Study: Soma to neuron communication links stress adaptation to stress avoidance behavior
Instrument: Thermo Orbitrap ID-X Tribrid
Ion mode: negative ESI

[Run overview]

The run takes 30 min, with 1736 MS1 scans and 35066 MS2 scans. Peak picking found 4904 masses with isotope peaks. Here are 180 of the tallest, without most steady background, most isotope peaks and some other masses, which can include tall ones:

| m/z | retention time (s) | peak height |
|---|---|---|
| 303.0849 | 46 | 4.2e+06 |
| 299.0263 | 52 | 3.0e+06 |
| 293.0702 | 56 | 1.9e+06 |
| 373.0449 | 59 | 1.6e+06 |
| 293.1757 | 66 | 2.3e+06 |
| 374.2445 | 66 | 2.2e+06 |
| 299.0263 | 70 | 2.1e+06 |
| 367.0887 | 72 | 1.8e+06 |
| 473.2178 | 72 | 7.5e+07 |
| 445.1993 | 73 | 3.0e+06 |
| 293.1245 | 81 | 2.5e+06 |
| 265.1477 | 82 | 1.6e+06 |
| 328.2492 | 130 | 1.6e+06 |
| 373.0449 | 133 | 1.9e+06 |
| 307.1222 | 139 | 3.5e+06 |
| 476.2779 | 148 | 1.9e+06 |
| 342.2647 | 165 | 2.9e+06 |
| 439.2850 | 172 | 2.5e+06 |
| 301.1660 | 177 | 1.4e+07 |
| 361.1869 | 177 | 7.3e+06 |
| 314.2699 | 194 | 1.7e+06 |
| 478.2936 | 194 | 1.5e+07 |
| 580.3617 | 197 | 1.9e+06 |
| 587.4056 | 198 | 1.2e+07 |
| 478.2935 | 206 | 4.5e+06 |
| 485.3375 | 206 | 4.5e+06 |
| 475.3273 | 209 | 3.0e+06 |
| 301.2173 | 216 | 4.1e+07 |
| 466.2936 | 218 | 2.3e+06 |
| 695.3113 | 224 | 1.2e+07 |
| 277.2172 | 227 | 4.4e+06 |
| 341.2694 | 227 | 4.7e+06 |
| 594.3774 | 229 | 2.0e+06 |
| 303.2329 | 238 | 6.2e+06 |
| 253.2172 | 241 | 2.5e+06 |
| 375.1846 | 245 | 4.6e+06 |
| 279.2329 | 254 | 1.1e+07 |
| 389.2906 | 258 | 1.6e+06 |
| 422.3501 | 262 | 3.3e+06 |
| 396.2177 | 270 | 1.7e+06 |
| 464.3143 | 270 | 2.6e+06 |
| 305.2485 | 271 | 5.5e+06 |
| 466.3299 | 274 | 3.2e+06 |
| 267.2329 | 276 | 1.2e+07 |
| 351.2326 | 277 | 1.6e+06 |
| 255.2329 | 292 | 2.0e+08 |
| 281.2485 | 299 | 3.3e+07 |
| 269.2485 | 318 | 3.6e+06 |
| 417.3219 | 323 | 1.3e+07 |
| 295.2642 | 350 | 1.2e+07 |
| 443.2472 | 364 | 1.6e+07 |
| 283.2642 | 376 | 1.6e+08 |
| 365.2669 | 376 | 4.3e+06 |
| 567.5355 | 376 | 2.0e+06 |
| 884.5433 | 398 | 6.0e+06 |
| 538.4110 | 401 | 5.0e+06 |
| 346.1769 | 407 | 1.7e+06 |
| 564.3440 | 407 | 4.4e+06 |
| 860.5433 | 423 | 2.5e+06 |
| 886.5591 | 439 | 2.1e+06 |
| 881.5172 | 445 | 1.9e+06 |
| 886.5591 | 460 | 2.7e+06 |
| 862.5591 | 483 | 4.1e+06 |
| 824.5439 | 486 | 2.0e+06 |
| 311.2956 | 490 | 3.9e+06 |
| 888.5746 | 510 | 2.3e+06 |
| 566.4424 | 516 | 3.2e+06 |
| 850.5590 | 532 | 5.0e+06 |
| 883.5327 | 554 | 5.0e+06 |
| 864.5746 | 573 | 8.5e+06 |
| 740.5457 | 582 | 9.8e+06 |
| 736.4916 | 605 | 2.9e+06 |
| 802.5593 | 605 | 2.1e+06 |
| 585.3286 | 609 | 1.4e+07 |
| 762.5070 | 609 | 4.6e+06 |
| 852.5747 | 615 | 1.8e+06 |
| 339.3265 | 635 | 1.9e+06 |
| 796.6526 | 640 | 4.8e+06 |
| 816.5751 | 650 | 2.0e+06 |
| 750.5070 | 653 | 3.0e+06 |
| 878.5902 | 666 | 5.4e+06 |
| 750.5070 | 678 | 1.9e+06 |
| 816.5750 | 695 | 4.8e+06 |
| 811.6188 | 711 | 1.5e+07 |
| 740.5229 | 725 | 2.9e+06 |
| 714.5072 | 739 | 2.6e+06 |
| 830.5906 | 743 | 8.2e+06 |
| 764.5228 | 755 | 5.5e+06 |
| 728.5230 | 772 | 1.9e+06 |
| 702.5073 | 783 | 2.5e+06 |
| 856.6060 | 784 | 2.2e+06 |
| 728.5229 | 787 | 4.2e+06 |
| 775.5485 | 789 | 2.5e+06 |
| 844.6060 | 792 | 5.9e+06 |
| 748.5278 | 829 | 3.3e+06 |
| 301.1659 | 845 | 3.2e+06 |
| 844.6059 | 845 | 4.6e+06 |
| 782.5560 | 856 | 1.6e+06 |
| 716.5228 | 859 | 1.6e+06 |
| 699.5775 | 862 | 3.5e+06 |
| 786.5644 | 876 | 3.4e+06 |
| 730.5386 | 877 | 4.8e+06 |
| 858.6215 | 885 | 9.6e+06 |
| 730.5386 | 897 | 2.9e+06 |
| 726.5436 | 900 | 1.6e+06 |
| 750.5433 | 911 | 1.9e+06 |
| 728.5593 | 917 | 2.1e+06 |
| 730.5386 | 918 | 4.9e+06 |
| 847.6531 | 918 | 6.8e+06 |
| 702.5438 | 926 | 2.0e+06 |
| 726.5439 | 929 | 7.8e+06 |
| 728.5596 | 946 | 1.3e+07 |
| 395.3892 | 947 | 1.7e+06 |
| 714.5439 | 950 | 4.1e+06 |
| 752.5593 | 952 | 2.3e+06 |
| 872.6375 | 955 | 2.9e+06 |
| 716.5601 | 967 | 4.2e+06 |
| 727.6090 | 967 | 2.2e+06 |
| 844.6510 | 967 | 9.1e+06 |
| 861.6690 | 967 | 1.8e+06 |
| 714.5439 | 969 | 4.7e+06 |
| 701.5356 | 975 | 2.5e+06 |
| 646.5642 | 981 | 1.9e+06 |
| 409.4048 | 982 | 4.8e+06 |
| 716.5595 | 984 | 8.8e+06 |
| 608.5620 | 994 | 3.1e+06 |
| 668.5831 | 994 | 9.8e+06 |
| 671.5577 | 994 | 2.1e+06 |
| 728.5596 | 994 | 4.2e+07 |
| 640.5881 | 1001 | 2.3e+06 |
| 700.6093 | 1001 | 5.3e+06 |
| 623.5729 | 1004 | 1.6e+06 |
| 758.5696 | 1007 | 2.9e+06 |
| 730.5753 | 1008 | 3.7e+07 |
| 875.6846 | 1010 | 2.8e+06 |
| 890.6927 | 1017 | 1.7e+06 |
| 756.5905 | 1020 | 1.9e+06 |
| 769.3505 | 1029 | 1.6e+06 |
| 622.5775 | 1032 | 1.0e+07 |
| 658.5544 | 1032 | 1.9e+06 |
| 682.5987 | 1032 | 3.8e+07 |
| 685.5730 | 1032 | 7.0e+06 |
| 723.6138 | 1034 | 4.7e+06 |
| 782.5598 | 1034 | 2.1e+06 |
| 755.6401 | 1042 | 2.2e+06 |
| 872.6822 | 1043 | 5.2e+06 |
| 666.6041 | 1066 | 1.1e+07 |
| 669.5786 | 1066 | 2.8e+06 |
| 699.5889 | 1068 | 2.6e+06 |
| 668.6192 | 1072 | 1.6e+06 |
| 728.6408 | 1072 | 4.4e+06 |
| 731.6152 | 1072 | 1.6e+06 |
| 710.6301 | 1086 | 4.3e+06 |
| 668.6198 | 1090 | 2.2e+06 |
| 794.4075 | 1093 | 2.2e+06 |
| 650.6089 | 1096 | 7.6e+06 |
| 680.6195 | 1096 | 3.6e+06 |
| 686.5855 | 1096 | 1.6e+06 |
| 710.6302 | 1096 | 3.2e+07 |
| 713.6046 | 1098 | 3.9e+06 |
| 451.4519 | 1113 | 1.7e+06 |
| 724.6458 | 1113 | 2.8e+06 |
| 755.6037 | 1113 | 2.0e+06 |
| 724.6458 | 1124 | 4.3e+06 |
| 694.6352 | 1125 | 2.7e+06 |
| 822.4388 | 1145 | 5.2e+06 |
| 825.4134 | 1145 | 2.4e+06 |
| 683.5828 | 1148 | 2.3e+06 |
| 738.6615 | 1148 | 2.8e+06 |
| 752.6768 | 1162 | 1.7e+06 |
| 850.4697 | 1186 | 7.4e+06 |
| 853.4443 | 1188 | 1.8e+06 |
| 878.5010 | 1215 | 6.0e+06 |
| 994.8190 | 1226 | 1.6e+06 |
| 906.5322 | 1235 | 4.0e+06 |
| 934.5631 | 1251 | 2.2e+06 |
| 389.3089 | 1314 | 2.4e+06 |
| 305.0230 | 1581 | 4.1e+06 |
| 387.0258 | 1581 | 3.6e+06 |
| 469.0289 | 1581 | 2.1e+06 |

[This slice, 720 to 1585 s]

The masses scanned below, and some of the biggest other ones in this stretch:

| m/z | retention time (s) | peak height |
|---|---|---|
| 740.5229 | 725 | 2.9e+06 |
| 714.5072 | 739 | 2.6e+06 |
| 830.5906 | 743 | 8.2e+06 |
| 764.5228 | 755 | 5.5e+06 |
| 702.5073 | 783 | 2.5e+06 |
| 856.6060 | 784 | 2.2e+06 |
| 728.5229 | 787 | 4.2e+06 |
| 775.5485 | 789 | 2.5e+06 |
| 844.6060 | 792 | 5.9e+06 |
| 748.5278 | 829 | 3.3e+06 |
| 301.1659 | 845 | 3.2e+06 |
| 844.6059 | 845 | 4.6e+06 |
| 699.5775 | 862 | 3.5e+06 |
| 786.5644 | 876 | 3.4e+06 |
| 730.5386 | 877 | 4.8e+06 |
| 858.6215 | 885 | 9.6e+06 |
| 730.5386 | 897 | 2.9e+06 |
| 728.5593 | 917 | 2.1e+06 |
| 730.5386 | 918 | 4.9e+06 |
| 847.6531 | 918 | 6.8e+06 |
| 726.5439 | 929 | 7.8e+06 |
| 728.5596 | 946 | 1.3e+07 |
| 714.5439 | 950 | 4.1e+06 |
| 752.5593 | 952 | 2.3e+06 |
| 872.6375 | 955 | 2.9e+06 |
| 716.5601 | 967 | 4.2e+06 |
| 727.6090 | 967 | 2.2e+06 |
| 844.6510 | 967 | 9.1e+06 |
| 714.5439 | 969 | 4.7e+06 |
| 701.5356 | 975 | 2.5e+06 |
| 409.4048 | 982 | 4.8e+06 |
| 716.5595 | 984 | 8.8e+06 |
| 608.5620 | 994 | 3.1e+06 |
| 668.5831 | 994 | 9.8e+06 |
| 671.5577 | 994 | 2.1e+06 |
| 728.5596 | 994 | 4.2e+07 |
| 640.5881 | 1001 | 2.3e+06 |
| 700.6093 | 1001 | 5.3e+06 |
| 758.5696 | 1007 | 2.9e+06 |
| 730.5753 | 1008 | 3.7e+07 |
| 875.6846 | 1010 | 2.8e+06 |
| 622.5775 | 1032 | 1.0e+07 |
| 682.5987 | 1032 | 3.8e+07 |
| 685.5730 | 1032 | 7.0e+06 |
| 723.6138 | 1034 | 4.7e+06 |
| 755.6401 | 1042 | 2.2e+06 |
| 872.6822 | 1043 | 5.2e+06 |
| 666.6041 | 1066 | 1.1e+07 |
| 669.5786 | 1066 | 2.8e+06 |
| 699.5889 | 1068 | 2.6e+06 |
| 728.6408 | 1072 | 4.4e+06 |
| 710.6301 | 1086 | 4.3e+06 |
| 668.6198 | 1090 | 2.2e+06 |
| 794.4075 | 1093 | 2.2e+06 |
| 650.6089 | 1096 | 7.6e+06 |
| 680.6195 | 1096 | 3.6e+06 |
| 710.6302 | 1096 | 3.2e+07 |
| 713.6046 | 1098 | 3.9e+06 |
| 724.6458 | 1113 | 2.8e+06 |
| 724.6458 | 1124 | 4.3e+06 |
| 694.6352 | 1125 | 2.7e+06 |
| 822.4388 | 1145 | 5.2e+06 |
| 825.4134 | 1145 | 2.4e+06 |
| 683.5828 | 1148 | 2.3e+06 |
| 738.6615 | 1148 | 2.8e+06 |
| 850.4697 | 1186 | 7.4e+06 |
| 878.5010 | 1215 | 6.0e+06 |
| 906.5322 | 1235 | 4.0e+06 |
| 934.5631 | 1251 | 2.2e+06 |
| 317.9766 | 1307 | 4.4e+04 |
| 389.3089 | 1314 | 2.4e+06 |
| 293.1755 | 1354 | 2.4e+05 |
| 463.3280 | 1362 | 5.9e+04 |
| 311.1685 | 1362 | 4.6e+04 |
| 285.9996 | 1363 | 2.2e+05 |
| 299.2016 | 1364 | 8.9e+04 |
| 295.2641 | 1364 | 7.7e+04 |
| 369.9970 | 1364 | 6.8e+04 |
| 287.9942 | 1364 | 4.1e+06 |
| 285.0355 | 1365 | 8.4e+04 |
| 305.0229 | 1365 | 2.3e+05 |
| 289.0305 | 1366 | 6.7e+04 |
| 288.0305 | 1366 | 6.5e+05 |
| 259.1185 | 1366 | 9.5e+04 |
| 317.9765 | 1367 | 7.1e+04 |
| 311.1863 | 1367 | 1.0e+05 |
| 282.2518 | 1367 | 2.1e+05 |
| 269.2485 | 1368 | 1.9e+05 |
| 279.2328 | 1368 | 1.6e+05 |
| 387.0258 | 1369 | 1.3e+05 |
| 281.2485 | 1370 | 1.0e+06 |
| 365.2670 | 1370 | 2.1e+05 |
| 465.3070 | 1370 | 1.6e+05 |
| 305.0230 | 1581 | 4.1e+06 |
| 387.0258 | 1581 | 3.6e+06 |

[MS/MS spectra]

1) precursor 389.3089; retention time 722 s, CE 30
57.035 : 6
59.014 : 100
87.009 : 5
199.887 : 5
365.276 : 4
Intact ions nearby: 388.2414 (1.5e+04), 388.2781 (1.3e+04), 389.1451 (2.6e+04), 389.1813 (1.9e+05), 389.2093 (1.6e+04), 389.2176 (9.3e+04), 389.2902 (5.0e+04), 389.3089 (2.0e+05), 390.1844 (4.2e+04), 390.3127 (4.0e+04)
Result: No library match. Formula candidates: C22H45O3S-, score 0.55. Top candidate: [M-H]- of C22H46O3S. Under C22H45O3S-: assigned product ions: 87.009 C3H3O3-, 59.014 C2H3O2-, 57.035 C3H5O-. The spectrum may be mixed.

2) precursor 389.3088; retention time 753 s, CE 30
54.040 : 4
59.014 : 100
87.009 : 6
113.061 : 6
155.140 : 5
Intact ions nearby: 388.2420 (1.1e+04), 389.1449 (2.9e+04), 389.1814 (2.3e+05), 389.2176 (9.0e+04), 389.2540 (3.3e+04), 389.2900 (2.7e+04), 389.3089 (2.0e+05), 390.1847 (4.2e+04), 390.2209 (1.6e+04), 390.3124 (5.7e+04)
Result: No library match. Formula candidates: C22H45O3S-, score 0.46. The spectrum may be mixed.

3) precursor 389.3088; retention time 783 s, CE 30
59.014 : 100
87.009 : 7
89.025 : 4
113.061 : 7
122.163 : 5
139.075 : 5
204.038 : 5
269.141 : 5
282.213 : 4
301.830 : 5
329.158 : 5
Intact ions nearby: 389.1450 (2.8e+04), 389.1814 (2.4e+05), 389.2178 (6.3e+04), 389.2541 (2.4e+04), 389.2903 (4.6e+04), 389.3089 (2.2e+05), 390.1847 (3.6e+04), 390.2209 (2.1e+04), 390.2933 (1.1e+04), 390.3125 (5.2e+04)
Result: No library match. Formula candidates: C22H45O3S-, score 0.37. The spectrum may be mixed.

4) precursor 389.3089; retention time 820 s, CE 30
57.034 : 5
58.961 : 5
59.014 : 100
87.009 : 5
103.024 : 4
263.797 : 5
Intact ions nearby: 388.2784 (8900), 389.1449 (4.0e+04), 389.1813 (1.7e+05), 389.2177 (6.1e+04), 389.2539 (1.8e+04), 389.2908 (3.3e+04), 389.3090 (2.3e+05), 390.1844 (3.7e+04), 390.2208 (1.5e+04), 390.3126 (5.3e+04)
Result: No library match. Formula candidates: C22H45O3S-, score 0.37. The spectrum may be mixed.

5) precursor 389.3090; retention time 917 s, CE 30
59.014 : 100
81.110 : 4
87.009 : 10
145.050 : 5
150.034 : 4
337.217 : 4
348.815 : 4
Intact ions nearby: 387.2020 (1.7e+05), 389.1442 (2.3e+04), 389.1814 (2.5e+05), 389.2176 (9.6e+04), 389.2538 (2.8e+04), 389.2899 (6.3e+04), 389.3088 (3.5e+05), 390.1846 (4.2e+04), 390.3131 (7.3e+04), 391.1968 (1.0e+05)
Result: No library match. Formula candidates: C22H45O3S-, score 0.46. The spectrum may be mixed.

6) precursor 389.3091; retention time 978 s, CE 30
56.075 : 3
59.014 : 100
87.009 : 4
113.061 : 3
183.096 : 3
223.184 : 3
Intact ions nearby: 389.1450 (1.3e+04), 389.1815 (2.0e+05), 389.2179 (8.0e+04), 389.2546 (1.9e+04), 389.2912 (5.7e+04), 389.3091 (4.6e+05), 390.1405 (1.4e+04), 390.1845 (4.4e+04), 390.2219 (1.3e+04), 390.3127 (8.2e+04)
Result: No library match. Formula candidates: C22H45O3S-, score 0.66. Top candidate: [M-H]- of C22H46O3S. Under C22H45O3S-: fragments: 87.009 C3H3O3-, 59.014 C2H3O2-.

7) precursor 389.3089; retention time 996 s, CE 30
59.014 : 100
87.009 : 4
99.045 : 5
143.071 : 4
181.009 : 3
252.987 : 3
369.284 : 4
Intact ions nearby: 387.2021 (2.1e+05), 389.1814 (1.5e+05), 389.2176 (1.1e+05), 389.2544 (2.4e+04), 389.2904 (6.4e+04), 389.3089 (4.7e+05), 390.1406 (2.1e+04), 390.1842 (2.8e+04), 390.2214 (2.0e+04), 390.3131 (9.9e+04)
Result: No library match. Formula candidates: C22H45O3S-, score 0.53. Top candidate: [M-H]- of C22H46O3S. Under C22H45O3S-: peaks explained: 99.045 C5H7O2-, 59.014 C2H3O2-.

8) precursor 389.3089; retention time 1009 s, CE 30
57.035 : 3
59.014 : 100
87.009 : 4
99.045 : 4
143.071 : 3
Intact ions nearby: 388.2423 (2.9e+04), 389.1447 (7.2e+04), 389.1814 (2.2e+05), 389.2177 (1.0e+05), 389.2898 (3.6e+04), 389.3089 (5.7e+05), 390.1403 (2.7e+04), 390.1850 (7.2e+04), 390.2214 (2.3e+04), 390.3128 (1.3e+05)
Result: Formula only (level 4): C22H46O3S, [M-H]-.
Peak assignments:
- 59.014 C2H3O2-
- 87.009 C3H3O3-

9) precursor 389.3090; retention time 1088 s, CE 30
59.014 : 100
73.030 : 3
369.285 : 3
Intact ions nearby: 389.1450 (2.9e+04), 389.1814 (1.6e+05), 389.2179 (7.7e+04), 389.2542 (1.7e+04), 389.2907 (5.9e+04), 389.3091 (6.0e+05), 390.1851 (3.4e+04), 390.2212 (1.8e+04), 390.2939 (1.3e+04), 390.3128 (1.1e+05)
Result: Best ion formula, uncertain: C22H45O3S-.
Peak assignments:
- 59.014 C2H3O2-

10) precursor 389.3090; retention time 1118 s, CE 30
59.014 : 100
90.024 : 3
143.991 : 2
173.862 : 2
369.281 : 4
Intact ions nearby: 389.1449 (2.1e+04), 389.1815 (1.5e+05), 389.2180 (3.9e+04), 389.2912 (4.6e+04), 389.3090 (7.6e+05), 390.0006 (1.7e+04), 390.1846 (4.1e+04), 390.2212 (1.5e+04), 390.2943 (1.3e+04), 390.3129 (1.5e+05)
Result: Best ion formula, uncertain: C22H45O3S-. A better scan would help confirm this.
Peak assignments:
- 59.014 C2H3O2-

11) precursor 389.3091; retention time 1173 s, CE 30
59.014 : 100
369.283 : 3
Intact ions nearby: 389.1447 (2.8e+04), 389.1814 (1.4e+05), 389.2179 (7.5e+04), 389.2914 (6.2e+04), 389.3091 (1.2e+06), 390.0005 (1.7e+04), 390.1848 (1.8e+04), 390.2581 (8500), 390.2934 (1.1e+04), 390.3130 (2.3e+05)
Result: C22H45O3S- fits the precursor's mass; [M-H]- of C22H46O3S. Structure not assigned.
Peak assignments:
- 59.014 C2H3O2-

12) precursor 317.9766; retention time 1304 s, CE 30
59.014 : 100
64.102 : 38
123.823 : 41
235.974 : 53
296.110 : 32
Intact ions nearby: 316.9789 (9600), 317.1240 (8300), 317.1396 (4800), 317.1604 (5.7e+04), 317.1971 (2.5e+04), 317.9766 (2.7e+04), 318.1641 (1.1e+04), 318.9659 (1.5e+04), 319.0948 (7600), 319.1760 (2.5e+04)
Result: Reads as salt cluster ion (C6H11NO8PNaK-). A better scan would help confirm this. The spectrum may be mixed.

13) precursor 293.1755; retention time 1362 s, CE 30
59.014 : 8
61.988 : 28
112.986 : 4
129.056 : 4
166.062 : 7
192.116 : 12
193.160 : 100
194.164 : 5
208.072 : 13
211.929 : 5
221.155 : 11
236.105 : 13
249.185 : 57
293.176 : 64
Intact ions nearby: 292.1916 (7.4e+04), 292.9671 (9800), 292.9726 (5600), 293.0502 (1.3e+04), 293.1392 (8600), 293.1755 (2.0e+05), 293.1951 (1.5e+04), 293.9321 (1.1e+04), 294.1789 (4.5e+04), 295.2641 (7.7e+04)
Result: Ion formula C17H25O4-; adduct and structure open. A better scan would help confirm this.
Peak assignments:
- 59.014 C2H3O2-
- 192.116 C12H16O2-•
- 193.160 C13H21O-
- 221.155 C14H21O2- loss of C3H4O2
- 236.105 C13H16O4-•
- 293.176 C17H25O4- precursor

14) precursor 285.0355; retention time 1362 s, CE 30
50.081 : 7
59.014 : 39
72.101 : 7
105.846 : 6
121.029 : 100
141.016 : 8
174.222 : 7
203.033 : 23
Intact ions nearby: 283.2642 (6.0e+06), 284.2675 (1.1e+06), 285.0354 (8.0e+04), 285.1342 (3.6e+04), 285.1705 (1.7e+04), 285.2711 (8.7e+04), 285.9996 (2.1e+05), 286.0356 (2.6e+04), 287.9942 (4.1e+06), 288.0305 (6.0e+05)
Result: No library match. Formula candidates: C10H9N2O8-, score 0.18. The spectrum may be mixed.

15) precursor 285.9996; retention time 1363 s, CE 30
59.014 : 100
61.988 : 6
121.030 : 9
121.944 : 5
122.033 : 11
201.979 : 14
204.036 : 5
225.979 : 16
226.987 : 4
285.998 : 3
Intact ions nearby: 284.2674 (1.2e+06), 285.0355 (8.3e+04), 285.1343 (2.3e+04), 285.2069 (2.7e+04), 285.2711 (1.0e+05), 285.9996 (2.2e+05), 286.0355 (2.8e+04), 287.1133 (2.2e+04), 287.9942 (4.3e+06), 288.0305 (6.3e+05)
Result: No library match. Formula candidates: C6H10ClN3O6P-, score 0.19; C7H10Cl2N3O5-, score 0.10; C5H10N3O7P2-, score 0.10. Neutral losses: C2H4O2 to 225.979.

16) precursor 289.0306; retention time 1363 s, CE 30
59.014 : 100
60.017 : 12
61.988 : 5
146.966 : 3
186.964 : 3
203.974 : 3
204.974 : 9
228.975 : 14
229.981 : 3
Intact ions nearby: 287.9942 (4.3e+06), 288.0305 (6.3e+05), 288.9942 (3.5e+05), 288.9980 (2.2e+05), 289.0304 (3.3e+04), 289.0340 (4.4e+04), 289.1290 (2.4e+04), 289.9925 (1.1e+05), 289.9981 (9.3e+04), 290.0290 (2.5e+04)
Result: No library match. Formula: undetermined. The spectrum may be mixed.

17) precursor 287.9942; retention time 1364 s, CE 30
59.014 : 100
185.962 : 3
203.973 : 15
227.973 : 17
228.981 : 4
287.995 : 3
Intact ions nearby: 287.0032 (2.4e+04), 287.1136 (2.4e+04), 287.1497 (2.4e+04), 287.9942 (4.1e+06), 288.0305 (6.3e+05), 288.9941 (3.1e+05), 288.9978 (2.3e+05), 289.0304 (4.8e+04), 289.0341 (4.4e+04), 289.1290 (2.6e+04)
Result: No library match. Formula candidates: C8H8N3O5P2-, score 0.64. Top candidate: [M-H]- of C8H9N3O5P2. Under C8H8N3O5P2-: assigned product ions: 227.973 C6H4N3O3P2-, 203.973 C4H4N3O3P2-, 59.014 C2H3O2-. Neutral losses: C2H4O2 to 227.973.

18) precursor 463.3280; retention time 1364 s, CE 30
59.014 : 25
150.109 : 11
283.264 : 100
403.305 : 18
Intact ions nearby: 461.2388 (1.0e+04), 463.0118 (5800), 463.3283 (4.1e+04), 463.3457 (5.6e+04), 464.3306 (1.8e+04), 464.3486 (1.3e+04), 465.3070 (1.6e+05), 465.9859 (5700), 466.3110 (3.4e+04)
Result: Best ion formula, uncertain: C24H47O8-. This ion alone may not settle the call. The spectrum may be mixed.
Peak assignments:
- 59.014 C2H3O2-
- 283.264 C18H35O2-

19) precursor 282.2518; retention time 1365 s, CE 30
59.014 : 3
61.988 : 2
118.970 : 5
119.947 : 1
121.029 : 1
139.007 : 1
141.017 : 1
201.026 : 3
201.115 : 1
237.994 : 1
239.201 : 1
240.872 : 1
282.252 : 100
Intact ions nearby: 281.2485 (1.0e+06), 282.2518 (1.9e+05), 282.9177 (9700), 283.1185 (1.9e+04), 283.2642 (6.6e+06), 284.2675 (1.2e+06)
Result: Best ion formula, uncertain: C18H33O2-. The selected precursor is its M+1 isotope peak.

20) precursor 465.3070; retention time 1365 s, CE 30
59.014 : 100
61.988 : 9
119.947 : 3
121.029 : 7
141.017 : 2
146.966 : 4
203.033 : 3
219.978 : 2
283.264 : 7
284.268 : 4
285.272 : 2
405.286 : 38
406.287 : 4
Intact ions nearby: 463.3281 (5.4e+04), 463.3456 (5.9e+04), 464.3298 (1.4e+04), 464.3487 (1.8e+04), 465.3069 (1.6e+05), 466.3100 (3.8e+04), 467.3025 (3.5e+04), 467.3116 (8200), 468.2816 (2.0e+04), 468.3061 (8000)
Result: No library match. Formula candidates: C23H45O9-, score 0.54. Under C23H45O9-: fragments: 405.286 C21H41O7-, 283.264 C18H35O2-, 121.029 C7H5O2-, 59.014 C2H3O2-. Neutral losses: C2H4O2 to 405.286.

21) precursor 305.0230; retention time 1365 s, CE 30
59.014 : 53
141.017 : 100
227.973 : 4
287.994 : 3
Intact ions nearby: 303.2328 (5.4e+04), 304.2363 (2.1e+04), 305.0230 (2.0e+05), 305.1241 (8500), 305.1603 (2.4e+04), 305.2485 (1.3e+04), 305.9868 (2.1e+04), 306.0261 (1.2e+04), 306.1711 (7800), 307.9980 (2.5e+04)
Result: Reads as salt cluster ion (C8H12O8Na3-).

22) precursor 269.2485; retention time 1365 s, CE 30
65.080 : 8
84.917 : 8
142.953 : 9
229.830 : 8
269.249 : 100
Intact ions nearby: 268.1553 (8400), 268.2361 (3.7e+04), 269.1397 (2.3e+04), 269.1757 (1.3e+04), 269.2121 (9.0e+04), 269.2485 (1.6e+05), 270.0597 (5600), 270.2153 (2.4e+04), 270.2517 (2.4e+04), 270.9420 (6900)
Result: Best ion formula, uncertain: C17H33O2-.

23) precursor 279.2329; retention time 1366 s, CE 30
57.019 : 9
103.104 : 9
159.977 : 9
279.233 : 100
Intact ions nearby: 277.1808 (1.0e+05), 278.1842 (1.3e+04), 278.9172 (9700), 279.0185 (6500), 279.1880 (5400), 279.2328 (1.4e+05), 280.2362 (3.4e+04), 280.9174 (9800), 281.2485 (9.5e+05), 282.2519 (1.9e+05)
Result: Ion formula C18H31O2-; adduct and structure open. A better scan would help confirm this.

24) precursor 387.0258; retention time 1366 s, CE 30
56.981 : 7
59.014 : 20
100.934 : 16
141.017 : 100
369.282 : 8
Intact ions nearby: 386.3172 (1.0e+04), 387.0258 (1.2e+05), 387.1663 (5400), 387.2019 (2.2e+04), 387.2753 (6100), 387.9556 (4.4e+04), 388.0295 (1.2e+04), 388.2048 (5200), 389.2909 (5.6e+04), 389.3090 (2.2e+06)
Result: Reads as salt cluster ion (C10H15O10Na4-).

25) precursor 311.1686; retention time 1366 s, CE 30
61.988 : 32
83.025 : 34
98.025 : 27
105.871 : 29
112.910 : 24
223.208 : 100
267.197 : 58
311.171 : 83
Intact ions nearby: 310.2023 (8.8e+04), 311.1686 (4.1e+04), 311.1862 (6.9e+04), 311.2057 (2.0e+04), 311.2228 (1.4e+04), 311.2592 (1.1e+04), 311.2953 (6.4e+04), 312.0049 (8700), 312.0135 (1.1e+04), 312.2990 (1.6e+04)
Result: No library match. Formula: undetermined. The spectrum may be mixed.

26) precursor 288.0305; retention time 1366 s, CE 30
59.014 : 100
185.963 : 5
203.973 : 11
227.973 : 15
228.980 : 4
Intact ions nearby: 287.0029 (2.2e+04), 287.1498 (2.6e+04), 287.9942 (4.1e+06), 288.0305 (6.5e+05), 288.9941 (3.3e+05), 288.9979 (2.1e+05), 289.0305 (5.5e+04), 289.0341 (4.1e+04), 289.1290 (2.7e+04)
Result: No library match. Formula candidates: C11H12Cl2N3O2-, score 0.18. The spectrum may be mixed.

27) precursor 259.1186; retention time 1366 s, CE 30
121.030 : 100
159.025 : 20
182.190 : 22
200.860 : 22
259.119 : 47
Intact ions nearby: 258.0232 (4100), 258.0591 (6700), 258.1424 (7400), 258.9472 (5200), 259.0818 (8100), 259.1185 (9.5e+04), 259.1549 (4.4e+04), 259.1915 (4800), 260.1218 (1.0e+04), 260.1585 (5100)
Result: Best ion formula, uncertain: C12H19O6-.
Peak assignments:
- 121.030 C7H5O2-
- 259.119 C12H19O6- precursor

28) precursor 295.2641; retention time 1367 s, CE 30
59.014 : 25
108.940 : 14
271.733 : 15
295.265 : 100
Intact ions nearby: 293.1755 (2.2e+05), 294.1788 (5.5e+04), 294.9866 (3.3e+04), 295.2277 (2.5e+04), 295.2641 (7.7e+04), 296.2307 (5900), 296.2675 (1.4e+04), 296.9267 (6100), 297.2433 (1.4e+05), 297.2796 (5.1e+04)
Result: Best ion formula, uncertain: C19H35O2-.

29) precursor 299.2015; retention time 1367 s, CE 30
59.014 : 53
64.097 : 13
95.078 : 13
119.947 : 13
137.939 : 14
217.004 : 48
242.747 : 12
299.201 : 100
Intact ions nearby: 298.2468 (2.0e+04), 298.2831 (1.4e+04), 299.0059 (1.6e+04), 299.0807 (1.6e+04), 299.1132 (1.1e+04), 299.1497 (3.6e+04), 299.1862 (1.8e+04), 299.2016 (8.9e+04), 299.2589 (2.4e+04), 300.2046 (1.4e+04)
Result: Best ion formula, uncertain: C20H27O2-. A better scan would help confirm this. The spectrum may be mixed.

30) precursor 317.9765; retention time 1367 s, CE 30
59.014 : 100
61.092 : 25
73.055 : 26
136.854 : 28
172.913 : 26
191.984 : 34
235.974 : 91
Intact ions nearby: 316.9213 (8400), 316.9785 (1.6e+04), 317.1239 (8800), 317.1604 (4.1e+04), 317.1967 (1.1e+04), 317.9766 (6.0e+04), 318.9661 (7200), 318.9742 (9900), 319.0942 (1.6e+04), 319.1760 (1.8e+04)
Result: Reads as salt cluster ion (C6H11NO8PNaK-). A better scan would help confirm this.

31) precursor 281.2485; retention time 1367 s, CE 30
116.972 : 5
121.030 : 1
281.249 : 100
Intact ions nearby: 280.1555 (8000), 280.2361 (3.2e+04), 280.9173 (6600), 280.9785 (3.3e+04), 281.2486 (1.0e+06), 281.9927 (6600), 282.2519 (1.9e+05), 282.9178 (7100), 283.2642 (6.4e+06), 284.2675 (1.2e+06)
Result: Best ion formula, uncertain: C18H33O2-. A better scan would help confirm this.

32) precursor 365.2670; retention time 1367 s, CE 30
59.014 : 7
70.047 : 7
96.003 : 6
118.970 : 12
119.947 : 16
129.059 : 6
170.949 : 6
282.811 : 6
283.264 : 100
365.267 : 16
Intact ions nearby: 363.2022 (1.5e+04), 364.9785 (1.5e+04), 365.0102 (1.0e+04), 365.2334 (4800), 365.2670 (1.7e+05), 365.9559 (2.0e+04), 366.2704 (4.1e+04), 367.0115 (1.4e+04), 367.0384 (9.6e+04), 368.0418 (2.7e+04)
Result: Best ion formula, uncertain: C20H38NaO4-. This ion alone may not settle the call.
Peak assignments:
- 59.014 C2H3O2-
- 283.264 C18H35O2- loss of C2H3NaO2
- 365.267 C20H38NaO4- precursor

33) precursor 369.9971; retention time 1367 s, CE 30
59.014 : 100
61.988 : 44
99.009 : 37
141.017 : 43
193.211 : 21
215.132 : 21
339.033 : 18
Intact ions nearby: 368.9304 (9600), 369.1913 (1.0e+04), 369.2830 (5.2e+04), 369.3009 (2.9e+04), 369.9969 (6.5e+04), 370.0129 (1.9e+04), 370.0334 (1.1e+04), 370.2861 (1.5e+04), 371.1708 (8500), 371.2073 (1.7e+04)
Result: Reads as magnesium adduct ion (MgC16H9NO6Cl-). The spectrum may be mixed.

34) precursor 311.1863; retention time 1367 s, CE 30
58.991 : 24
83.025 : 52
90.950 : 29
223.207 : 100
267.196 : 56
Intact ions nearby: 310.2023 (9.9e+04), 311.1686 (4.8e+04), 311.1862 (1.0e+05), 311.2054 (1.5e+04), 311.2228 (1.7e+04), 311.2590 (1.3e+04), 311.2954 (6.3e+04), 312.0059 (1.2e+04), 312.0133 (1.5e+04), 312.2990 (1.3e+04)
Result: Best ion formula, uncertain: C17H27O5-. The spectrum may be mixed.
Peak assignments:
- 223.207 C15H27O- loss of C2O4
- 267.196 C16H27O3- loss of CO2

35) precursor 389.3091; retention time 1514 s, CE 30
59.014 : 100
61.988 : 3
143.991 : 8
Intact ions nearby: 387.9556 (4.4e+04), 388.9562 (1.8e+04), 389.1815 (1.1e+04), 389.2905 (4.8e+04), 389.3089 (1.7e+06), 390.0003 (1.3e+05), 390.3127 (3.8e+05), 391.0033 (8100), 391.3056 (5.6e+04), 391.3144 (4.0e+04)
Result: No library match. Formula candidates: C22H45O3S-, score 0.43.

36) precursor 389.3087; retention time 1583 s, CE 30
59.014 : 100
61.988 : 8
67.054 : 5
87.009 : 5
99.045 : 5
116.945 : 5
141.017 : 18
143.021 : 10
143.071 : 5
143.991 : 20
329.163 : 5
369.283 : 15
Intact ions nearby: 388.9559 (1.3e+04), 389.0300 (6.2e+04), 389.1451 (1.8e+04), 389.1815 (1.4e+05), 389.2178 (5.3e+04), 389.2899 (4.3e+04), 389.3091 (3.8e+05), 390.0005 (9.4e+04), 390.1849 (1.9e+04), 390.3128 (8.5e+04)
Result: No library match. Formula candidates: C22H45O3S-, score 0.51. Top candidate: [M-H]- of C22H46O3S. Under C22H45O3S-: assigned product ions: 143.071 C7H11O3-, 99.045 C5H7O2-, 87.009 C3H3O3-, 59.014 C2H3O2-. The spectrum may be mixed.

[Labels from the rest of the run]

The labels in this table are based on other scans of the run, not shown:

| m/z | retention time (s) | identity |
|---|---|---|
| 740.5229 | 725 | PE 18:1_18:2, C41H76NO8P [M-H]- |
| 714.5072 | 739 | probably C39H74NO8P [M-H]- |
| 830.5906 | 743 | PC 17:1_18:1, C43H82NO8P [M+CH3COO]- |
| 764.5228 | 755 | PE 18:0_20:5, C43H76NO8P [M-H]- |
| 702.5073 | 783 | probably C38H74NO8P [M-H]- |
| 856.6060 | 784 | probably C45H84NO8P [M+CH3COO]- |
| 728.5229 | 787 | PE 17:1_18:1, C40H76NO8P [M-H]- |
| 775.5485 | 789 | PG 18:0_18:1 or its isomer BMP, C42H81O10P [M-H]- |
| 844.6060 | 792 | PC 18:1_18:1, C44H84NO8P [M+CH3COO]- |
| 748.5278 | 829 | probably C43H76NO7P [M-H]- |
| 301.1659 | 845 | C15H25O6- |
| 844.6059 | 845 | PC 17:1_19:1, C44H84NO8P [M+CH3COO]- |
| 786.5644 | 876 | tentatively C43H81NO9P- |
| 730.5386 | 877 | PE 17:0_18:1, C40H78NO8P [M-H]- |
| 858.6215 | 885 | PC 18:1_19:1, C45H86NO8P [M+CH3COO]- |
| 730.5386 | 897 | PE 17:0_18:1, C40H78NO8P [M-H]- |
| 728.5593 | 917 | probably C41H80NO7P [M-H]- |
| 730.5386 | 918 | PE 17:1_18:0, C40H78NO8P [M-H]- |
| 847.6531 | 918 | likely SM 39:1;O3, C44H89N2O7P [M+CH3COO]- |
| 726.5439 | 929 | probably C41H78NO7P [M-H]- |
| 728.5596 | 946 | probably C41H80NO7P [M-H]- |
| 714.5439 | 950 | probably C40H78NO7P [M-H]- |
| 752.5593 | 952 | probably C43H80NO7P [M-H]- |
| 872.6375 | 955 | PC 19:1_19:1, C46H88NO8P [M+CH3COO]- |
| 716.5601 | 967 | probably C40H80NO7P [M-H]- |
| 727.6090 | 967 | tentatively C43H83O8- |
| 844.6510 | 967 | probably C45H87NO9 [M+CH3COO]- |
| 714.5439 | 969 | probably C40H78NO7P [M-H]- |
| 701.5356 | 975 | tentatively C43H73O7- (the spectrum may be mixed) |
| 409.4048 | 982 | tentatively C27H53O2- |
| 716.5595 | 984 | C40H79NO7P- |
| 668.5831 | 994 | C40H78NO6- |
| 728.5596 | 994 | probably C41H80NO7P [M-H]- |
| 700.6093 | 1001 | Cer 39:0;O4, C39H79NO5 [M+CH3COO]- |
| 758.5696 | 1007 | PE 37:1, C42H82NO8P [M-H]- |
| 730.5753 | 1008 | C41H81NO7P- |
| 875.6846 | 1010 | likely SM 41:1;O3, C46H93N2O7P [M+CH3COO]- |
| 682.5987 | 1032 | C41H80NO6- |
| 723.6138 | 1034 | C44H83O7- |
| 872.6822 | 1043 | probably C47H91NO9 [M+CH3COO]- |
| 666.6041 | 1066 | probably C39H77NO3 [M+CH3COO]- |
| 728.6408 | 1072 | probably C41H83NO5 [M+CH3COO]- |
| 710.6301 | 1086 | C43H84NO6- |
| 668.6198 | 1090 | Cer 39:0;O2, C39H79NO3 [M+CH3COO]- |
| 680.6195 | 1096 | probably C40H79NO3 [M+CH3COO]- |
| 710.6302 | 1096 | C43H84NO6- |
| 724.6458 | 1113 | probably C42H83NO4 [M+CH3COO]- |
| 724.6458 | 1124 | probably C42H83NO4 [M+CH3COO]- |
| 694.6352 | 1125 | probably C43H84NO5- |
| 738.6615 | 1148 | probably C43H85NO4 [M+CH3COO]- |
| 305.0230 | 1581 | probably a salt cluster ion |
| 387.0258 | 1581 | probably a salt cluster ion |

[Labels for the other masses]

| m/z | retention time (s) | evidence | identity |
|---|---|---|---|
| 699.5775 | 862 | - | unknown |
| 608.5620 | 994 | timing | probably [M-H]- of the molecule that gives 668.5831 (C38H75NO4) |
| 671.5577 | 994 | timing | probably [M+NO3]- of the molecule that gives 668.5831 (C38H75NO4) |
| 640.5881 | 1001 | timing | probably [M-H]- of the molecule that gives 700.6093 (Cer 39:0;O4) |
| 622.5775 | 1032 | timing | probably [M-H]- of the molecule that gives 682.5987 (C39H77NO4) |
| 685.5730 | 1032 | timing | probably [M+NO3]- of the molecule that gives 682.5987 (C39H77NO4) |
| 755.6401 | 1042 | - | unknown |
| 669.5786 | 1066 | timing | probably [M+NO3]- of the molecule that gives 666.6041 (C39H77NO3) |
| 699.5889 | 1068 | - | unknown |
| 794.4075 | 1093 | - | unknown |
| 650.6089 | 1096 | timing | probably [M-H]- of the molecule that gives 710.6302 (C41H81NO4) |
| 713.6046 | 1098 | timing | probably [M+NO3]- of the molecule that gives 710.6302 (C41H81NO4) |
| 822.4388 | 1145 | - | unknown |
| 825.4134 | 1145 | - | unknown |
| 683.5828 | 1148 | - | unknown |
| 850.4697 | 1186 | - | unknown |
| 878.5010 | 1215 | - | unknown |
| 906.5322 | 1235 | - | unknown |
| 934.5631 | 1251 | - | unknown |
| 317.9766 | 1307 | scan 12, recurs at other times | probably a salt cluster ion (perhaps background, or a peak's tail) |
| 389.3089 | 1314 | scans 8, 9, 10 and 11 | probably C22H46O3S [M-H]- |
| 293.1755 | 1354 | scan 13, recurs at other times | probably C17H25O4- (perhaps background, or a peak's tail) |
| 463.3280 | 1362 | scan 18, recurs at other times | tentatively C24H47O8- (the spectrum may be mixed) (perhaps background, or a peak's tail) |
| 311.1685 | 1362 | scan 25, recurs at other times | unknown (perhaps background, or a peak's tail) |
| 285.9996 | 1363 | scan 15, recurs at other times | unknown (perhaps background, or a peak's tail) |
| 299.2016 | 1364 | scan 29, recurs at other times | tentatively C20H27O2- (the spectrum may be mixed) (perhaps background, or a peak's tail) |
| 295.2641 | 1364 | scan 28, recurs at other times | tentatively C19H35O2- (perhaps background, or a peak's tail) |
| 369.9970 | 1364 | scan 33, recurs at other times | probably a magnesium adduct ion (perhaps background, or a peak's tail) |
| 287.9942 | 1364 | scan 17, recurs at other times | unknown (perhaps background, or a peak's tail) |
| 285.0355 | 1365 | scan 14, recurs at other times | unknown (perhaps background, or a peak's tail) |
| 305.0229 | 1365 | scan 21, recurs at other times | probably a salt cluster ion (perhaps background, or a peak's tail) |
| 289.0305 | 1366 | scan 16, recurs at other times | unknown (perhaps background, or a peak's tail) |
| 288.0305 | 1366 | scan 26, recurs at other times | unknown (perhaps background, or a peak's tail) |
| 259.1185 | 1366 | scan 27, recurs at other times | tentatively C12H19O6- (perhaps background, or a peak's tail) |
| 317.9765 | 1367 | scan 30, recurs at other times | probably a salt cluster ion (perhaps background, or a peak's tail) |
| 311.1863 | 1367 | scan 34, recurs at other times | tentatively C17H27O5- (the spectrum may be mixed) (perhaps background, or a peak's tail) |
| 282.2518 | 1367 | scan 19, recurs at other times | perhaps an isotope peak of C18H33O2- (perhaps background, or a peak's tail) |
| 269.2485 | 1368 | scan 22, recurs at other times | tentatively C17H33O2- (perhaps background, or a peak's tail) |
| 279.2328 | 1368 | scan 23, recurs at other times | probably C18H31O2- (perhaps background, or a peak's tail) |
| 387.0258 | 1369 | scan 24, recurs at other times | probably a salt cluster ion (perhaps background, or a peak's tail) |
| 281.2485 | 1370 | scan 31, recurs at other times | tentatively C18H33O2- (perhaps background, or a peak's tail) |
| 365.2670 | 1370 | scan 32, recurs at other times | tentatively C20H38NaO4- (perhaps background, or a peak's tail) |
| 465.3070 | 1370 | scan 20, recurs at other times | unknown (perhaps background, or a peak's tail) |

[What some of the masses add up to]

- At 994 s, 3 masses probably come from one molecule, C38H75NO4: 668.5831 [M+CH3COO]-, 608.5620 [M-H]- and 671.5577 [M+NO3]-.
- At 1001 s, 2 masses probably come from one molecule, Cer 39:0;O4 (C39H79NO5): 700.6093 [M+CH3COO]- and 640.5881 [M-H]-.
- At 1032 s, 3 masses probably come from one molecule, C39H77NO4: 682.5987 [M+CH3COO]-, 622.5775 [M-H]- and 685.5730 [M+NO3]-.
- At 1066 s, 2 masses probably come from one molecule, C39H77NO3: 666.6041 [M+CH3COO]- and 669.5786 [M+NO3]-.
- At 1096 s, 3 masses probably come from one molecule, C41H81NO4: 710.6302 [M+CH3COO]-, 650.6089 [M-H]- and 713.6046 [M+NO3]-.